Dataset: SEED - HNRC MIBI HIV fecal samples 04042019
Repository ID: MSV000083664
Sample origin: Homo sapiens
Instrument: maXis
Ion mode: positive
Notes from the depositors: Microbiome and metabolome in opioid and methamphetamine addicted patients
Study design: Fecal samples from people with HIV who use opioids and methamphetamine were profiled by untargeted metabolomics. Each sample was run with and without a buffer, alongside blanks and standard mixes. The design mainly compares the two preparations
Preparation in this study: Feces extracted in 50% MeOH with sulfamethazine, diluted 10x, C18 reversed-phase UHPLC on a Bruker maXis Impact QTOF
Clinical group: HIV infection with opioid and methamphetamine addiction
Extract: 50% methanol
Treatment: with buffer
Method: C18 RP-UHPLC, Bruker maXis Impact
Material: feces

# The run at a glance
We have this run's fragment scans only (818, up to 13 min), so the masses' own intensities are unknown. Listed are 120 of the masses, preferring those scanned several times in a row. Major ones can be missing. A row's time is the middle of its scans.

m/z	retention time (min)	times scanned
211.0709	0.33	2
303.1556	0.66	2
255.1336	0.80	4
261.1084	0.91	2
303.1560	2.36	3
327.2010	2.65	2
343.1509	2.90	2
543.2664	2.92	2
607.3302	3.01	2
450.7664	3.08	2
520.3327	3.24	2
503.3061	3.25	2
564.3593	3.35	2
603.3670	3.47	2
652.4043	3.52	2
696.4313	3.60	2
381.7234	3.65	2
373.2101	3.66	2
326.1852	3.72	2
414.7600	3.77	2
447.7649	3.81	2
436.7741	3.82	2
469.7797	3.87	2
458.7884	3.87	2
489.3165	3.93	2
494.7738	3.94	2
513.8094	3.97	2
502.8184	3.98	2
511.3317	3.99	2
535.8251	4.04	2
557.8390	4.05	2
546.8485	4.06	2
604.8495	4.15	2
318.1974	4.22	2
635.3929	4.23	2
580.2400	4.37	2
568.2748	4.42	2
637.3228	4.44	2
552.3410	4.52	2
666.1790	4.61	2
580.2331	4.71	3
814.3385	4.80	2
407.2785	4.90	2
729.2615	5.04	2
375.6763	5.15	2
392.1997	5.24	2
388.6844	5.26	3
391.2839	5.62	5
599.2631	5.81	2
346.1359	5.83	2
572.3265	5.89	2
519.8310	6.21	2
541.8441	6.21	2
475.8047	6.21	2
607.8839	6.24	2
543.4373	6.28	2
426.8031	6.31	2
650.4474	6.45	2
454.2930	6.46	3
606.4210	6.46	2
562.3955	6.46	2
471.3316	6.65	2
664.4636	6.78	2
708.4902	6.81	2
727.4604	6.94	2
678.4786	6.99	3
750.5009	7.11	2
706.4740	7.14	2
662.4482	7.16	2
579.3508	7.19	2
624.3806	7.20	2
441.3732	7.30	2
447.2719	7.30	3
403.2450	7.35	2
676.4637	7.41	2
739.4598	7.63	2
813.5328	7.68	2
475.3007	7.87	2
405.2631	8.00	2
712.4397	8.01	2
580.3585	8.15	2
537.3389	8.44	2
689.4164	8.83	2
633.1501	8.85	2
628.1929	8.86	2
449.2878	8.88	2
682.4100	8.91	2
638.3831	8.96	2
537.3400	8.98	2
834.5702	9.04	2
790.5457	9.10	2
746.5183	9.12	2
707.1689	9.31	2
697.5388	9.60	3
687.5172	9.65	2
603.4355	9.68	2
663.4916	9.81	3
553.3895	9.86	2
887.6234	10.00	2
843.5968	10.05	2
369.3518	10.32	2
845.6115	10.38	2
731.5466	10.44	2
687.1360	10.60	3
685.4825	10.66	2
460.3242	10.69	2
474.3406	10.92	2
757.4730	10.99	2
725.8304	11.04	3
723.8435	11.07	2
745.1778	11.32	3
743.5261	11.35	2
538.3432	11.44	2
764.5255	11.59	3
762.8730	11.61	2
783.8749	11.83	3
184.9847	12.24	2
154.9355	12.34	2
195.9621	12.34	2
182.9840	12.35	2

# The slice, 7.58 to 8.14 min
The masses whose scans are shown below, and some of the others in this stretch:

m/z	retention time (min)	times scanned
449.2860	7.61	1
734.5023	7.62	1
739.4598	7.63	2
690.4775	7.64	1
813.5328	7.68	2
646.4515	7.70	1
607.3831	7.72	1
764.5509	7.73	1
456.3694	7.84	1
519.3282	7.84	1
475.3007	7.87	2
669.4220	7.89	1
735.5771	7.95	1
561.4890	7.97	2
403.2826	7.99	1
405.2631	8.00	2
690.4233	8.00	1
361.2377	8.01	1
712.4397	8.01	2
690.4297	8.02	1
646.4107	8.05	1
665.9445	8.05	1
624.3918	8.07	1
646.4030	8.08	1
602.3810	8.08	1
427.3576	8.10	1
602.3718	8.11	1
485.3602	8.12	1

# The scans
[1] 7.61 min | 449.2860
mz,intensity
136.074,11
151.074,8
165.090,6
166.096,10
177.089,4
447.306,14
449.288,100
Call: Ion formula probably C24H42NaO6+. This ion alone may not settle the call. Estimated probability 0.58.
Peak assignments:
  449.288 = C24H42NaO6+ (precursor)
  177.089 = C9H14NaO2+
  165.090 = C10H13O2+
  151.074 = C9H11O2+

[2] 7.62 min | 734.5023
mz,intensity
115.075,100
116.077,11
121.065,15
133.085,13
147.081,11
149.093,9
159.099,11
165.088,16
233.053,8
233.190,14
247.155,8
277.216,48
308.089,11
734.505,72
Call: Tentatively CCCCCCCCc1ccc(OCCOCCOCCOCCOCCOCCOCCOCCOCCOCCOC(=O)CCC)cc1 (C38H68O12, [M+NH4]+). Estimated probability 0.60. Likely class: Phenol ethers.
Peak assignments:
  734.505 = C38H72NO12+ (precursor)
  308.089 = C15H16O7+•
  277.216 = C18H29O2+
  247.155 = C12H23O5+
  233.190 = C16H25O+
  147.081 = C10H11O+
  133.085 = C6H13O3+
  121.065 = C8H9O+
  115.075 = C6H11O2+
Ranked candidates:
  CCCCCCCCc1ccc(OCCOCCOCCOCCOCCOCCOCCOCCOCCOCCOC(=O)CCC)cc1 as [M+NH4]+, p=60%
  C=COCCOCCOCCOCCOCCOCCOCCOCCOCCOCCOCCOc1ccc(CCCCCCCC)cc1 as [M+NH4]+, p=5%
  CCCCCCCCc1ccc(OCCOCCOCCOCCOCCOCCOCCOCCOCCOCCOCCOCCN)cc1 as [M+H]+, p=4%
  CCCC(=O)OCCOCCOCCOCCOCCOCCOCCOCCOCCOCCOc1ccc(C(C)(C)CC(C)(C)C)cc1 as [M+NH4]+ (in silico), p=3%
  something else, p=28%

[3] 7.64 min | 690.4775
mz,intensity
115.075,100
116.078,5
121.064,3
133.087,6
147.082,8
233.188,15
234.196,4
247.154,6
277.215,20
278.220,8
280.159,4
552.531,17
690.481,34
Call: Tentatively CCCCCCCCc1ccc(OCCOCCOCCOCCOCCOCCOCCOCCOCCOC(=O)CCC)cc1 (C36H64O11, [M+NH4]+). Estimated probability 0.61.
Peak assignments:
  690.481 = C36H68NO11+ (precursor)
  277.215 = C18H29O2+
  247.154 = C12H23O5+
  233.188 = C16H25O+
  115.075 = C6H11O2+
Ranked candidates:
  CCCCCCCCc1ccc(OCCOCCOCCOCCOCCOCCOCCOCCOCCOC(=O)CCC)cc1 as [M+NH4]+, p=61%
  C=COCCOCCOCCOCCOCCOCCOCCOCCOCCOCCOc1ccc(CCCCCCCC)cc1 as [M+NH4]+, p=6%
  CCCCCCCCc1ccc(OCCOCCOCCOCCOCCOCCOCCOCCOCCOCCOCCN)cc1 as [M+H]+, p=5%
  something else, p=28%

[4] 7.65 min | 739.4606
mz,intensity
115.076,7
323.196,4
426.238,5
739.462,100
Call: Comes out with scan 2, and the two masses fit one molecule, C38H68O12, as [M+NH4]+ there and [M+Na]+ here. Tentatively CCCCCCCCc1ccc(OCCOCCOCCOCCOCCOCCOCCOCCOCCOCCOC(=O)CCC)cc1 (C38H68O12, [M+Na]+). This ion alone may not settle the call. Estimated probability 0.55.
Peak assignments:
  739.462 = C38H68NaO12+ (precursor)
  115.076 = C6H11O2+

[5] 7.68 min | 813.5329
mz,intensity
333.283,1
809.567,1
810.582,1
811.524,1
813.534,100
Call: Ion formula probably C42H78NaO13+. This ion alone may not settle the call.

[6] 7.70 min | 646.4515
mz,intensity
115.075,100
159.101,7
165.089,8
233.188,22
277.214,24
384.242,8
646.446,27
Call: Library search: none. No confident formula. Fragments with one fitting formula: 159.101 C8H15O3+, 115.075 C6H11O2+.

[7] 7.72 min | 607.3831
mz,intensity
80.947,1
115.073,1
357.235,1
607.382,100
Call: Ion formula probably C32H56NaO9+. This ion alone may not settle the call.

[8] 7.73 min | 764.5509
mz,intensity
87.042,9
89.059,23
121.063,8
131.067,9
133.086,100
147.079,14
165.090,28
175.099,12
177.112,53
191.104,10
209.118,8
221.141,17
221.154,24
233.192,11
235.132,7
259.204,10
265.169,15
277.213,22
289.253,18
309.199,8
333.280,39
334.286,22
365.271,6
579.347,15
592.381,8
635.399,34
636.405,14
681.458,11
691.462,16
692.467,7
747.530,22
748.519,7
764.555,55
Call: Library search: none. No confident formula. Fragments with one fitting formula: 133.086 C6H13O3+, 89.059 C4H9O2+.

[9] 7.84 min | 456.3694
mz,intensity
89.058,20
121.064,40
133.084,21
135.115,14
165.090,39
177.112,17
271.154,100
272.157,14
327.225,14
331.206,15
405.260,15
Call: Likely formula C26H46O5 ([M+NH4]+, ion C26H50NO5+). A better scan would help confirm this. Estimated probability 0.79.
Peak assignments:
  271.154 = C14H23O5+
  165.090 = C10H13O2+
  121.064 = C8H9O+
Ranked candidates for C26H46O5 [M+NH4]+:
  2-[2-[2-(2-dodecoxyethoxy)ethoxy]ethoxy]ethoxybenzene, CCCCCCCCCCCCOCCOCCOCCOCCOc1ccccc1, p=41%
  something else, p=59%

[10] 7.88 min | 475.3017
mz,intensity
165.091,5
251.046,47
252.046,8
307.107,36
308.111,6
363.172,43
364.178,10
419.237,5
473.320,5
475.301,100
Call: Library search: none. No confident formula. Losses from the precursor: C4H8 to 419.237. Fragments with one fitting formula: 165.091 C10H13O2+.

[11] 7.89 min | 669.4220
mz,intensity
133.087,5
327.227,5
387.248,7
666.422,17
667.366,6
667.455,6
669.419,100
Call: Ion formula probably C36H62NO8S+. The selected precursor is its M+1 isotope peak.

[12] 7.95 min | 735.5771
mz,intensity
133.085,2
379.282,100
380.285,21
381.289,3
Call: The ion is C42H80NaO8+. Estimated probability 0.95. Likely class: Glycerolipids.

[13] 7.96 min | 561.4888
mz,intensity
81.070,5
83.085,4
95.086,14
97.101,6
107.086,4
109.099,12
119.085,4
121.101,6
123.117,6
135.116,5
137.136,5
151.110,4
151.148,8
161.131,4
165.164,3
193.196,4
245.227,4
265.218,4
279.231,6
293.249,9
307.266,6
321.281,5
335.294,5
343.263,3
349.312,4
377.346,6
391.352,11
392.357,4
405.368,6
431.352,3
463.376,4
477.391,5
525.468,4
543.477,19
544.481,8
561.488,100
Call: Ion formula probably C36H65O4+. Estimated probability 0.69. Likely class: Fatty Acyls.
Peak assignments:
  561.488 = C36H65O4+ (precursor)
  543.477 = C36H63O3+ (H2O lost)
  477.391 = C30H53O4+ (C6H12 lost)
  463.376 = C29H51O4+ (C7H14 lost)
  431.352 = C28H47O3+
  335.294 = C22H39O2+
  279.231 = C18H31O2+
  165.164 = C12H21+
  161.131 = C12H17+
  151.148 = C11H19+
  135.116 = C10H15+
  123.117 = C9H15+
  121.101 = C9H13+
  119.085 = C9H11+
  107.086 = C8H11+
  97.101 = C7H13+
  95.086 = C7H11+
  83.085 = C6H11+
  81.070 = C6H9+

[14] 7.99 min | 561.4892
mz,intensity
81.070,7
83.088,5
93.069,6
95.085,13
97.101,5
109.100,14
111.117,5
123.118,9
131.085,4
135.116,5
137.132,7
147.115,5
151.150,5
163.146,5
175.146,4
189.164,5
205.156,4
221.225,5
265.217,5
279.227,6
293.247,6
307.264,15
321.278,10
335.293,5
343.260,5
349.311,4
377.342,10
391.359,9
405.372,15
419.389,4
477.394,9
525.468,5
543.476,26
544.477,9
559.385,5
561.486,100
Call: The ion is C36H65O4+. Estimated probability 0.99.
Peak assignments:
  561.486 = C36H65O4+ (precursor)
  543.476 = C36H63O3+ (H2O lost)
  477.394 = C30H53O4+ (C6H12 lost)
  419.389 = C28H51O2+
  405.372 = C27H49O2+
  377.342 = C25H45O2+
  349.311 = C23H41O2+
  335.293 = C22H39O2+
  321.278 = C21H37O2+
  293.247 = C19H33O2+
  265.217 = C17H29O2+
  221.225 = C16H29+
  137.132 = C10H17+
  135.116 = C10H15+
  131.085 = C10H11+
  111.117 = C8H15+
  109.100 = C8H13+
  97.101 = C7H13+
  95.085 = C7H11+
  93.069 = C7H9+
  81.070 = C6H9+

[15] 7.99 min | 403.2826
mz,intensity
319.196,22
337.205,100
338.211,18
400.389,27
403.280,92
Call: Ion formula probably C23H40NaO4+. A better scan would help confirm this. Much of the strong signal is not assigned to this ion.

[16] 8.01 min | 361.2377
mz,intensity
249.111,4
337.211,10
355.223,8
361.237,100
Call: Ion formula probably C22H33O4+.

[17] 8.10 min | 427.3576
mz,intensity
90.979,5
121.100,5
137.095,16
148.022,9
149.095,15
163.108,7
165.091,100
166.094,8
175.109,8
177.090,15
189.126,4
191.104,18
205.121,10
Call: Likely formula C29H46O2 ([M+H]+, ion C29H47O2+). Estimated probability 0.72. Likely class: Prenol lipids.
Peak assignments:
  205.121 = C13H17O2+
  189.126 = C13H17O+
  177.090 = C11H13O2+
  165.091 = C10H13O2+
  149.095 = C10H13O+
  137.095 = C9H13O+
  121.100 = C9H13+

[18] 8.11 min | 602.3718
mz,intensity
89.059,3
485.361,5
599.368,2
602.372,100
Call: Ion formula probably C27H56NO13+. A better scan would help confirm this.

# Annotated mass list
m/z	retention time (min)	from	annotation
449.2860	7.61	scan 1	tentatively C24H42NaO6+
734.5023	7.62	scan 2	tentatively CCCCCCCCc1ccc(OCCOCCOCCOCCOCCOCCOCCOCCOCCOCCOC(=O)CCC)cc1, C38H68O12 [M+NH4]+, usually a lab contaminant
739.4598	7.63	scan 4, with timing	probably [M+Na]+ of the molecule that gives 734.5023 (C38H68O12), usually a lab contaminant
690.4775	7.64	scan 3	tentatively CCCCCCCCc1ccc(OCCOCCOCCOCCOCCOCCOCCOCCOCCOC(=O)CCC)cc1, C36H64O11 [M+NH4]+, usually a lab contaminant
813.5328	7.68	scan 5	tentatively C42H78NaO13+
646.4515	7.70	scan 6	unknown
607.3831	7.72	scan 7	tentatively C32H56NaO9+
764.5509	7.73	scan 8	unknown
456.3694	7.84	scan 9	probably C26H46O5 [M+NH4]+
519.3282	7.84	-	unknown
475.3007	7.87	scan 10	unknown
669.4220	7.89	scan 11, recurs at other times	perhaps an isotope peak of C36H62NO8S+ (perhaps background, or a peak's tail)
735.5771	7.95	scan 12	C42H80NaO8+
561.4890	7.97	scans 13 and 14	tentatively C36H65O4+
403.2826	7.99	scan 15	tentatively C23H40NaO4+ (the spectrum may be mixed)
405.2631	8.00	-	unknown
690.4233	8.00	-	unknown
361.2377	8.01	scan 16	tentatively C22H33O4+
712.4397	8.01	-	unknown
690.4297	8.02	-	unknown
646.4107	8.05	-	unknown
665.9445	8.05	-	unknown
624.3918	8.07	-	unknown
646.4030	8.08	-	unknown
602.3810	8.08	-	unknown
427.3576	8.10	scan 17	probably C29H46O2 [M+H]+
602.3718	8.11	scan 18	tentatively C27H56NO13+
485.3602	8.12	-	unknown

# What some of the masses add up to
- At 7.62 min, 2 masses probably come from one molecule, tentatively CCCCCCCCc1ccc(OCCOCCOCCOCCOCCOCCOCCOCCOCCOCCOC(=O)CCC)cc1 (C38H68O12), usually a lab contaminant: 734.5023 [M+NH4]+ and 739.4598 [M+Na]+.